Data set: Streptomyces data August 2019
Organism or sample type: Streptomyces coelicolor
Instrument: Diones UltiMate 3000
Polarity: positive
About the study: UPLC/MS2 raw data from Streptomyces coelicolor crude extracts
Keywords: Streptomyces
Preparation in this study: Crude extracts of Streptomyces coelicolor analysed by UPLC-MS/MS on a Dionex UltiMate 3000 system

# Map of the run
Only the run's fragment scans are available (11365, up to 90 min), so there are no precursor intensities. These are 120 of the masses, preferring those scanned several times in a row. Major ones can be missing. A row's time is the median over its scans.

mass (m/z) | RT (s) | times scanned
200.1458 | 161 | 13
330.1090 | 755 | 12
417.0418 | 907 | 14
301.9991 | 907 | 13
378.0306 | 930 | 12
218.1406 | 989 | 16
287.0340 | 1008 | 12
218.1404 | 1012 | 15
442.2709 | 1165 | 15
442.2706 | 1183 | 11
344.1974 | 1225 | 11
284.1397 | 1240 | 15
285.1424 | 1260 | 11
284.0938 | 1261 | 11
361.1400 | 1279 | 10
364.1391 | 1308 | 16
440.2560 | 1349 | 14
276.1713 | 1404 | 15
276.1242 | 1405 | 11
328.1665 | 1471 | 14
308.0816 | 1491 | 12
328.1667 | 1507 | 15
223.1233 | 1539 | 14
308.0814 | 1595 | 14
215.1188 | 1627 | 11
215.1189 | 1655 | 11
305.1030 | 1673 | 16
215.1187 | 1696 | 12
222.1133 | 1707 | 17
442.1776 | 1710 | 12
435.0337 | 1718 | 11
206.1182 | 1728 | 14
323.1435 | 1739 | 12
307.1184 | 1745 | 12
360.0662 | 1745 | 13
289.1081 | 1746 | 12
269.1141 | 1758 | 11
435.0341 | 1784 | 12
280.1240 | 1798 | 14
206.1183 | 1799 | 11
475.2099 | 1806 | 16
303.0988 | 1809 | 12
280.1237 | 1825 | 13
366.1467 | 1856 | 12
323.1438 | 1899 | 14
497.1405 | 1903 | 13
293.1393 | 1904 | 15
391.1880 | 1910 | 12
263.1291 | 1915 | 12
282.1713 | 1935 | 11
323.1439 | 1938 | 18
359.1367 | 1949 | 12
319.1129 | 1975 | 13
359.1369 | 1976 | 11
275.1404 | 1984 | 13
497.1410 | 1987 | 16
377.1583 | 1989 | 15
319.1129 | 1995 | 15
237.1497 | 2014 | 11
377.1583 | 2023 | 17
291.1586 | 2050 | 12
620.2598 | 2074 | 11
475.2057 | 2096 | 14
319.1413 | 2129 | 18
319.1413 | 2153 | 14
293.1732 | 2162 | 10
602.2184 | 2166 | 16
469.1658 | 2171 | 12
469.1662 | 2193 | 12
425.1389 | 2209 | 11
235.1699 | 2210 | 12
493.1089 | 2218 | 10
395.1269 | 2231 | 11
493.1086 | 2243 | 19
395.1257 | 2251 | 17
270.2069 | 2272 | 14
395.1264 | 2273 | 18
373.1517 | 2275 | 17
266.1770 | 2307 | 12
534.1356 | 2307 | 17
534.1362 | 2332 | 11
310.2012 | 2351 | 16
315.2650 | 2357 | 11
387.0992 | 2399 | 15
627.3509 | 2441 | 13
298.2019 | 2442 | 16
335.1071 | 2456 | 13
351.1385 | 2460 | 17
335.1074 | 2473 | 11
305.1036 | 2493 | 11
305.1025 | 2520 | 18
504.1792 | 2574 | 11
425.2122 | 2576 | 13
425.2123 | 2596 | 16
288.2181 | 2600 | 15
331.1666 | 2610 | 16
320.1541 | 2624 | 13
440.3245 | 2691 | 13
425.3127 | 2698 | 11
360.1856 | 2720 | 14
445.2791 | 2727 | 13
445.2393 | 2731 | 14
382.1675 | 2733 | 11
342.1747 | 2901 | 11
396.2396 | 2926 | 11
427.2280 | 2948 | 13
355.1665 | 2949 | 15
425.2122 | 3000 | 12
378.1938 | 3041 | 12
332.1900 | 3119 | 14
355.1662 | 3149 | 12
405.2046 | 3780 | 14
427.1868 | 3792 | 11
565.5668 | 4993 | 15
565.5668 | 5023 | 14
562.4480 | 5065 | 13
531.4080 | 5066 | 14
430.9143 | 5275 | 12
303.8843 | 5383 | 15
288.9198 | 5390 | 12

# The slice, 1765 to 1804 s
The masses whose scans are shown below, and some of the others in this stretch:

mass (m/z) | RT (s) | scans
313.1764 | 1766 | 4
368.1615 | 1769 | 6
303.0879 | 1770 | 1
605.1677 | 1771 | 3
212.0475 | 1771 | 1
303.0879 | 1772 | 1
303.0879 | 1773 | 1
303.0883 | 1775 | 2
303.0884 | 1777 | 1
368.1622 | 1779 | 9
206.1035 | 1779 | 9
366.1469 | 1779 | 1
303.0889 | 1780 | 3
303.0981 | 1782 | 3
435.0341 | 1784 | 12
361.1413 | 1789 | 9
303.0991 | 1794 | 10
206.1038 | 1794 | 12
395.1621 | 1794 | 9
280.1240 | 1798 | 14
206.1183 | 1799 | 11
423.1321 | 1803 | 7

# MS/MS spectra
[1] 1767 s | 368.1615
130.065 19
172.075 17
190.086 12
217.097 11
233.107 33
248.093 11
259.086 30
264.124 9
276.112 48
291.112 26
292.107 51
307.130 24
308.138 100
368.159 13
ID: Likely formula C20H21N3O4 ([M+H]+, ion C20H22N3O4+). (p = 0.92).
Fragment ions: 130.065 C9H8N+ | 172.075 C11H10NO+ | 190.086 C11H12NO2+ | 217.097 C12H13N2O2+ | 233.107 C16H13N2+ | 248.093 C13H14NO4+ | 259.086 C17H11N2O+ | 264.124 C14H18NO4+ | 276.112 C17H14N3O+ (C3H8O3 lost) | 291.112 C18H15N2O2+ (C2H7NO2 lost) | 292.107 C17H14N3O2+ (C3H8O2 lost) | 308.138 C18H18N3O2+ (C2H4O2 lost) | 368.159 precursor

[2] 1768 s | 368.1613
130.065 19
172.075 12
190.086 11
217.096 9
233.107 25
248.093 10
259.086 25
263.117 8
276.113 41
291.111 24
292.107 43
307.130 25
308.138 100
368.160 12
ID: Likely formula C20H21N3O4 ([M+H]+, ion C20H22N3O4+). (p = 0.92).
Fragment ions: 130.065 C9H8N+ | 172.075 C11H10NO+ | 190.086 C11H12NO2+ | 217.096 C12H13N2O2+ | 233.107 C16H13N2+ | 259.086 C17H11N2O+ | 263.117 C17H15N2O+ | 276.113 C17H14N3O+ (C3H8O3 lost) | 291.111 C18H15N2O2+ (C2H7NO2 lost) | 292.107 C17H14N3O2+ (C3H8O2 lost) | 308.138 C18H18N3O2+ (C2H4O2 lost) | 368.160 precursor

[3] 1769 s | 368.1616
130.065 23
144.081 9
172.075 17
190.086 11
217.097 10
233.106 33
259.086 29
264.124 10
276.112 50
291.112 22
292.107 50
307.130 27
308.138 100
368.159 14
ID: Likely formula C20H21N3O4 ([M+H]+, ion C20H22N3O4+). (p = 0.92).
Fragment ions: 130.065 C9H8N+ | 144.081 C10H10N+ | 172.075 C11H10NO+ | 190.086 C11H12NO2+ | 217.097 C12H13N2O2+ | 233.106 C16H13N2+ | 259.086 C17H11N2O+ | 264.124 C14H18NO4+ | 276.112 C17H14N3O+ (C3H8O3 lost) | 291.112 C18H15N2O2+ (C2H7NO2 lost) | 292.107 C17H14N3O2+ (C3H8O2 lost) | 308.138 C18H18N3O2+ (C2H4O2 lost) | 368.159 precursor

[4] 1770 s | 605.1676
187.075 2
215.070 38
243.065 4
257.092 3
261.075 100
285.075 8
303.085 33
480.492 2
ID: Best ion formula, uncertain: C32H29O12+. (p = 0.86).
Fragment ions: 215.070 C13H11O3+ | 261.075 C14H13O5+ | 285.075 C16H13O5+ | 303.085 C16H15O6+

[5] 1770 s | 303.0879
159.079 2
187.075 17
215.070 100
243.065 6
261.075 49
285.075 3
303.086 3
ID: Likely formula C16H14O6 ([M+H]+, ion C16H15O6+). (p = 0.97).
Fragment ions: 187.075 C12H11O2+ | 215.070 C13H11O3+ (C3H4O3 lost) | 243.065 C14H11O4+ (C2H4O2 lost) | 261.075 C14H13O5+ (C2H2O lost) | 303.086 precursor

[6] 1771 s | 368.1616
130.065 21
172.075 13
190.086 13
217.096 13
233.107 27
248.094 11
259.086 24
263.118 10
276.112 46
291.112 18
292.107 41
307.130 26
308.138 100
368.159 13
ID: Likely formula C20H21N3O4 ([M+H]+, ion C20H22N3O4+). (p = 0.92).
Fragment ions: 130.065 C9H8N+ | 172.075 C11H10NO+ | 190.086 C11H12NO2+ | 217.096 C12H13N2O2+ | 233.107 C16H13N2+ | 259.086 C17H11N2O+ | 263.118 C17H15N2O+ | 276.112 C17H14N3O+ (C3H8O3 lost) | 291.112 C18H15N2O2+ (C2H7NO2 lost) | 292.107 C17H14N3O2+ (C3H8O2 lost) | 308.138 C18H18N3O2+ (C2H4O2 lost) | 368.159 precursor

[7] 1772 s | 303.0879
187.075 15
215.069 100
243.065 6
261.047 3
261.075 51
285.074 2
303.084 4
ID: Likely formula C16H14O6 ([M+H]+, ion C16H15O6+). (p = 0.97).
Fragment ions: 187.075 C12H11O2+ | 215.069 C13H11O3+ (C3H4O3 lost) | 243.065 C14H11O4+ (C2H4O2 lost) | 261.075 C14H13O5+ (C2H2O lost) | 303.084 precursor

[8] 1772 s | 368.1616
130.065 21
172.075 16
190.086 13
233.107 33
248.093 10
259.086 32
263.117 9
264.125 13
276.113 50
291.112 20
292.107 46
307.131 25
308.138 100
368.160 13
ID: Likely formula C20H21N3O4 ([M+H]+, ion C20H22N3O4+). (p = 0.92).
Fragment ions: 130.065 C9H8N+ | 172.075 C11H10NO+ | 190.086 C11H12NO2+ | 233.107 C16H13N2+ | 248.093 C13H14NO4+ | 259.086 C17H11N2O+ | 263.117 C17H15N2O+ | 276.113 C17H14N3O+ (C3H8O3 lost) | 291.112 C18H15N2O2+ (C2H7NO2 lost) | 292.107 C17H14N3O2+ (C3H8O2 lost) | 308.138 C18H18N3O2+ (C2H4O2 lost) | 368.160 precursor

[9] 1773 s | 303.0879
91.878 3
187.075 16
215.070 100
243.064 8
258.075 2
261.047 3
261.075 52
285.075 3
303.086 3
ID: Likely formula C16H14O6 ([M+H]+, ion C16H15O6+). (p = 0.97).
Fragment ions: 187.075 C12H11O2+ | 215.070 C13H11O3+ (C3H4O3 lost) | 243.064 C14H11O4+ (C2H4O2 lost) | 261.075 C14H13O5+ (C2H2O lost) | 303.086 precursor

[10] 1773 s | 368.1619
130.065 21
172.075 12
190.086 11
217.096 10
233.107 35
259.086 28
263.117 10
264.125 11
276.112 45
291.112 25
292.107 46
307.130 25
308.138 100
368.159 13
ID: Likely formula C20H21N3O4 ([M+H]+, ion C20H22N3O4+). (p = 0.92).
Fragment ions: 130.065 C9H8N+ | 172.075 C11H10NO+ | 190.086 C11H12NO2+ | 217.096 C12H13N2O2+ | 233.107 C16H13N2+ | 259.086 C17H11N2O+ | 263.117 C17H15N2O+ | 276.112 C17H14N3O+ (C3H8O3 lost) | 291.112 C18H15N2O2+ (C2H7NO2 lost) | 292.107 C17H14N3O2+ (C3H8O2 lost) | 308.138 C18H18N3O2+ (C2H4O2 lost) | 368.159 precursor

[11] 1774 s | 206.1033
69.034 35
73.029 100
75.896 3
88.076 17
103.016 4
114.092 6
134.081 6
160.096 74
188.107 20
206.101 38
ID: Best ion formula, uncertain: C8H16NO5+. (p = 0.61).
Fragment ions: 69.034 C4H5O+ | 73.029 C3H5O2+ | 88.076 C4H10NO+ | 114.092 C6H12NO+ (C2H4O4 lost) | 134.081 C5H12NO3+ (C3H4O2 lost) | 160.096 C7H14NO3+ (CH2O2 lost) | 206.101 precursor

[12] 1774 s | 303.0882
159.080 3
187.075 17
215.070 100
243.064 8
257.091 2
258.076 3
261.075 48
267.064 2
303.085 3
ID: Ion formula C16H15O6+; adduct and structure open. (p = 1.00).
Fragment ions: 187.075 C12H11O2+ | 215.070 C13H11O3+ (C3H4O3 lost) | 243.064 C14H11O4+ (C2H4O2 lost) | 261.075 C14H13O5+ (C2H2O lost) | 303.085 precursor

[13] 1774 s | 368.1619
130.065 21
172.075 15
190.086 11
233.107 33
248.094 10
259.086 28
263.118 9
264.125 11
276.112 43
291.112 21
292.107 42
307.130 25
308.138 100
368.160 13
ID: Likely formula C20H21N3O4 ([M+H]+, ion C20H22N3O4+). (p = 0.92).
Fragment ions: 130.065 C9H8N+ | 172.075 C11H10NO+ | 190.086 C11H12NO2+ | 233.107 C16H13N2+ | 259.086 C17H11N2O+ | 263.118 C17H15N2O+ | 276.112 C17H14N3O+ (C3H8O3 lost) | 291.112 C18H15N2O2+ (C2H7NO2 lost) | 292.107 C17H14N3O2+ (C3H8O2 lost) | 308.138 C18H18N3O2+ (C2H4O2 lost) | 368.160 precursor

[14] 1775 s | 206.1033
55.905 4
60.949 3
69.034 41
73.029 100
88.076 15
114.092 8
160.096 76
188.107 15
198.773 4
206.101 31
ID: Best ion formula, uncertain: C8H16NO5+. (p = 0.61).
Fragment ions: 69.034 C4H5O+ | 73.029 C3H5O2+ | 88.076 C4H10NO+ | 114.092 C6H12NO+ (C2H4O4 lost) | 160.096 C7H14NO3+ (CH2O2 lost) | 206.101 precursor

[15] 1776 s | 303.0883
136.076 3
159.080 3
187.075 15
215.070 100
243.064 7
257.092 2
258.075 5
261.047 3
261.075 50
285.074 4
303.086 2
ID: Likely formula C16H14O6 ([M+H]+, ion C16H15O6+). (p = 0.97).
Fragment ions: 187.075 C12H11O2+ | 215.070 C13H11O3+ (C3H4O3 lost) | 243.064 C14H11O4+ (C2H4O2 lost) | 261.075 C14H13O5+ (C2H2O lost) | 303.086 precursor

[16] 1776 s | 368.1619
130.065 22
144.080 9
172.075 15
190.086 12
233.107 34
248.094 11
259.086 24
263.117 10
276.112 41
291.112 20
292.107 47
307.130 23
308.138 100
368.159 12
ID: Likely formula C20H21N3O4 ([M+H]+, ion C20H22N3O4+). (p = 0.92).
Fragment ions: 130.065 C9H8N+ | 144.080 C10H10N+ | 172.075 C11H10NO+ | 190.086 C11H12NO2+ | 233.107 C16H13N2+ | 259.086 C17H11N2O+ | 263.117 C17H15N2O+ | 276.112 C17H14N3O+ (C3H8O3 lost) | 291.112 C18H15N2O2+ (C2H7NO2 lost) | 292.107 C17H14N3O2+ (C3H8O2 lost) | 308.138 C18H18N3O2+ (C2H4O2 lost) | 368.159 precursor

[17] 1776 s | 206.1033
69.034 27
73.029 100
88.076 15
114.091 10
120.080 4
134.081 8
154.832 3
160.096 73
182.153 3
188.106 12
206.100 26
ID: Best ion formula, uncertain: C8H16NO5+. (p = 0.61).
Fragment ions: 69.034 C4H5O+ | 73.029 C3H5O2+ | 88.076 C4H10NO+ | 114.091 C6H12NO+ (C2H4O4 lost) | 134.081 C5H12NO3+ (C3H4O2 lost) | 160.096 C7H14NO3+ (CH2O2 lost) | 206.100 precursor

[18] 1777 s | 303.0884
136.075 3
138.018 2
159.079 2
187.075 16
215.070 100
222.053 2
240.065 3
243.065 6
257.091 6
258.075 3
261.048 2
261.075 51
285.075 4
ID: Likely formula C16H14O6 ([M+H]+, ion C16H15O6+). (p = 0.96).
Fragment ions: 187.075 C12H11O2+ | 215.070 C13H11O3+ (C3H4O3 lost) | 243.065 C14H11O4+ (C2H4O2 lost) | 261.075 C14H13O5+ (C2H2O lost) | 285.075 C16H13O5+ (H2O lost)

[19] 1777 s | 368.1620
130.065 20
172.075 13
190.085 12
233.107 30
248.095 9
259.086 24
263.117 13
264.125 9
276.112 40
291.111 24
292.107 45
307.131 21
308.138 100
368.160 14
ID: Likely formula C20H21N3O4 ([M+H]+, ion C20H22N3O4+). (p = 0.92).
Fragment ions: 130.065 C9H8N+ | 172.075 C11H10NO+ | 190.085 C11H12NO2+ | 233.107 C16H13N2+ | 259.086 C17H11N2O+ | 263.117 C17H15N2O+ | 264.125 C14H18NO4+ | 276.112 C17H14N3O+ (C3H8O3 lost) | 291.111 C18H15N2O2+ (C2H7NO2 lost) | 292.107 C17H14N3O2+ (C3H8O2 lost) | 308.138 C18H18N3O2+ (C2H4O2 lost) | 368.160 precursor

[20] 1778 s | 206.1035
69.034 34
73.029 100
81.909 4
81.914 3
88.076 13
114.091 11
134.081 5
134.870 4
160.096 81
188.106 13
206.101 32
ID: Best ion formula, uncertain: C8H16NO5+. (p = 0.61).
Fragment ions: 69.034 C4H5O+ | 73.029 C3H5O2+ | 88.076 C4H10NO+ | 114.091 C6H12NO+ (C2H4O4 lost) | 134.081 C5H12NO3+ (C3H4O2 lost) | 160.096 C7H14NO3+ (CH2O2 lost) | 206.101 precursor

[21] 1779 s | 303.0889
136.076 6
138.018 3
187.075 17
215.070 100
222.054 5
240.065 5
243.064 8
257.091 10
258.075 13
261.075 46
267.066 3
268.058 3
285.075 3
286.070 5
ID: Likely formula C16H14O6 ([M+H]+, ion C16H15O6+). (p = 0.94).
Fragment ions: 187.075 C12H11O2+ | 215.070 C13H11O3+ (C3H4O3 lost) | 243.064 C14H11O4+ (C2H4O2 lost) | 261.075 C14H13O5+ (C2H2O lost)

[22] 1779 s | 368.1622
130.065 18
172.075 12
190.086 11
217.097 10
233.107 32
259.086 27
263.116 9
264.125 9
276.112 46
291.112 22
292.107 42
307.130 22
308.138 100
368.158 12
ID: Likely formula C20H21N3O4 ([M+H]+, ion C20H22N3O4+). (p = 0.92).
Fragment ions: 130.065 C9H8N+ | 172.075 C11H10NO+ | 190.086 C11H12NO2+ | 217.097 C12H13N2O2+ | 233.107 C16H13N2+ | 259.086 C17H11N2O+ | 263.116 C17H15N2O+ | 276.112 C17H14N3O+ (C3H8O3 lost) | 291.112 C18H15N2O2+ (C2H7NO2 lost) | 292.107 C17H14N3O2+ (C3H8O2 lost) | 308.138 C18H18N3O2+ (C2H4O2 lost) | 368.158 precursor

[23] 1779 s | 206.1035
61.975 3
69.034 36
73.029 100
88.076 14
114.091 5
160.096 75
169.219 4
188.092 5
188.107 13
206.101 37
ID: Best ion formula, uncertain: C8H16NO5+. (p = 0.61).
Fragment ions: 69.034 C4H5O+ | 73.029 C3H5O2+ | 88.076 C4H10NO+ | 114.091 C6H12NO+ (C2H4O4 lost) | 160.096 C7H14NO3+ (CH2O2 lost) | 188.092 C8H14NO4+ (H2O lost) | 206.101 precursor

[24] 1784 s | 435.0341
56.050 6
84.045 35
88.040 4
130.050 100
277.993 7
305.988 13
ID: Mass differences fit C5H7NO3 to 305.988. Low-mass fragments fit 130.050 C5H8NO3+, 84.045 C4H6NO+, 56.050 C3H6N+. Possible markers: 84.045 (glutamate or glutamine fragment).

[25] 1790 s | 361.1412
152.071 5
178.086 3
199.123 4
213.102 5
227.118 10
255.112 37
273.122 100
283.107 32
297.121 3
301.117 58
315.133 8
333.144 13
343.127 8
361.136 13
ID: Likely formula C18H20N2O6 ([M+H]+, ion C18H21N2O6+). (p = 0.96).
Fragment ions: 152.071 C8H10NO2+ | 199.123 C13H15N2+ | 213.102 C13H13N2O+ | 227.118 C14H15N2O+ | 255.112 C15H15N2O2+ | 273.122 C15H17N2O3+ (C3H4O3 lost) | 283.107 C16H15N2O3+ (C2H6O3 lost) | 301.117 C16H17N2O4+ (C2H4O2 lost) | 315.133 C17H19N2O4+ (CH2O2 lost) | 333.144 C17H21N2O5+ (CO lost) | 343.127 C18H19N2O5+ (H2O lost) | 361.136 precursor
Ranked candidates for C18H20N2O6 [M+H]+: CC1=C(CCC(=O)O)C(=Cc2[nH]c(C=O)c(C)c2CCC(=O)O)NC1=O (in silico) (0.09) | Cc1c(-c2[nH]c(C=O)c(CCC(=O)O)c2C)[nH]c(C=O)c1CCC(=O)O (in silico) (0.03) | Cc1c(C=O)[nH]c(-c2[nH]c(C=O)c(C)c2CCC(=O)O)c1CCC(=O)O (in silico) (0.03) | not listed (0.85)

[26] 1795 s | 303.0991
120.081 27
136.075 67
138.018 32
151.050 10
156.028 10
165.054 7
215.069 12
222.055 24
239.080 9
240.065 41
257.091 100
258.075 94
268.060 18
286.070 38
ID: Likely formula C15H14N2O5 ([M+H]+, ion C15H15N2O5+). (p = 0.96). Class: Carboxylic acids and derivatives.
Fragment ions: 120.081 C8H10N+ | 136.075 C8H10NO+ | 138.018 C6H4NO3+ | 151.050 C7H7N2O2+ | 156.028 C6H6NO4+ | 165.054 C9H9O3+ | 215.069 C13H11O3+ (C2H4N2O2 lost) | 222.055 C14H8NO2+ | 239.080 C14H11N2O2+ (CH2O2 + H2O lost) | 240.065 C14H10NO3+ (CH5NO2 lost) | 257.091 C14H13N2O3+ (CH2O2 lost) | 258.075 C14H12NO4+ (CH3NO lost) | 268.060 C15H10NO4+ (H2O + NH3 lost) | 286.070 C15H12NO5+ (NH3 lost)

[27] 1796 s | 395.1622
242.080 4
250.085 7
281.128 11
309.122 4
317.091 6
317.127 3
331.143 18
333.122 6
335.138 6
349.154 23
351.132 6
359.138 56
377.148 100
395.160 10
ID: Likely formula C22H22N2O5 ([M+H]+, ion C22H23N2O5+). (p = 0.94).
Fragment ions: 250.085 C16H12NO2+ | 281.128 C17H17N2O2+ | 317.091 C19H13N2O3+ | 331.143 C21H19N2O2+ (CH2O2 + H2O lost) | 333.122 C20H17N2O3+ (C2H6O2 lost) | 335.138 C20H19N2O3+ (C2H4O2 lost) | 349.154 C21H21N2O3+ (CH2O2 lost) | 351.132 C20H19N2O4+ (C2H4O lost) | 359.138 C22H19N2O3+ (2 H2O lost) | 377.148 C22H21N2O4+ (H2O lost) | 395.160 precursor

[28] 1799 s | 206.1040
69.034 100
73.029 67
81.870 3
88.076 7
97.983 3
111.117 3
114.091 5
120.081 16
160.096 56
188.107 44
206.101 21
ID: Best ion formula, uncertain: C8H16NO5+. (p = 0.61).
Fragment ions: 69.034 C4H5O+ | 73.029 C3H5O2+ | 88.076 C4H10NO+ | 114.091 C6H12NO+ (C2H4O4 lost) | 160.096 C7H14NO3+ (CH2O2 lost) | 206.101 precursor

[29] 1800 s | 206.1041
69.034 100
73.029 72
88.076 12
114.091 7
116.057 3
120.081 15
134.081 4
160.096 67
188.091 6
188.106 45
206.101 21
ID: Best ion formula, uncertain: C8H16NO5+. (p = 0.61).
Fragment ions: 69.034 C4H5O+ | 73.029 C3H5O2+ | 88.076 C4H10NO+ | 114.091 C6H12NO+ (C2H4O4 lost) | 160.096 C7H14NO3+ (CH2O2 lost) | 188.091 C8H14NO4+ (H2O lost) | 206.101 precursor

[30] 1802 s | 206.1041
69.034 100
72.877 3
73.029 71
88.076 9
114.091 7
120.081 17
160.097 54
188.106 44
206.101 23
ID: Best ion formula, uncertain: C8H16NO5+. (p = 0.61).
Fragment ions: 69.034 C4H5O+ | 73.029 C3H5O2+ | 88.076 C4H10NO+ | 114.091 C6H12NO+ (C2H4O4 lost) | 160.097 C7H14NO3+ (CH2O2 lost) | 206.101 precursor

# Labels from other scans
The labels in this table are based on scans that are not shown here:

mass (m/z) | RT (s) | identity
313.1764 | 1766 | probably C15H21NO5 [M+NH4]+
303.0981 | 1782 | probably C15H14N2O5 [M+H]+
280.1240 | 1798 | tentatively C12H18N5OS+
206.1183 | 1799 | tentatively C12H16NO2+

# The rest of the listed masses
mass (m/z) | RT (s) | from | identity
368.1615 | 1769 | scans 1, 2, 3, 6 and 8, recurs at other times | probably C20H21N3O4 [M+H]+ (perhaps background, or a peak's tail)
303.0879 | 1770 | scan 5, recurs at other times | probably C16H14O6 [M+H]+ (perhaps background, or a peak's tail)
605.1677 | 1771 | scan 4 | tentatively C32H29O12+
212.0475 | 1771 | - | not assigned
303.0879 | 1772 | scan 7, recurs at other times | probably C16H14O6 [M+H]+ (perhaps background, or a peak's tail)
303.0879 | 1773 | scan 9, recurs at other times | probably C16H14O6 [M+H]+ (perhaps background, or a peak's tail)
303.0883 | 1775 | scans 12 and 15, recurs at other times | probably C16H14O6 [M+H]+ (perhaps background, or a peak's tail)
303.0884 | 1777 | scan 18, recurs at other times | probably C16H14O6 [M+H]+ (perhaps background, or a peak's tail)
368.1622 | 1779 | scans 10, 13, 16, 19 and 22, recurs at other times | probably C20H21N3O4 [M+H]+ (perhaps background, or a peak's tail)
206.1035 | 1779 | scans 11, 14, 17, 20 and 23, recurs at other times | tentatively C8H16NO5+ (perhaps background, or a peak's tail)
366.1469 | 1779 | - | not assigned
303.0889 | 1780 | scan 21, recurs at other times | probably C16H14O6 [M+H]+ (perhaps background, or a peak's tail)
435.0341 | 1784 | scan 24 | not assigned
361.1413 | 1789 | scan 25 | probably C18H20N2O6 [M+H]+
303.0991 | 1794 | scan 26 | probably C15H14N2O5 [M+H]+
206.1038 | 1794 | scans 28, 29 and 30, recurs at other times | tentatively C8H16NO5+ (perhaps background, or a peak's tail)
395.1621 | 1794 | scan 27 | probably C22H22N2O5 [M+H]+
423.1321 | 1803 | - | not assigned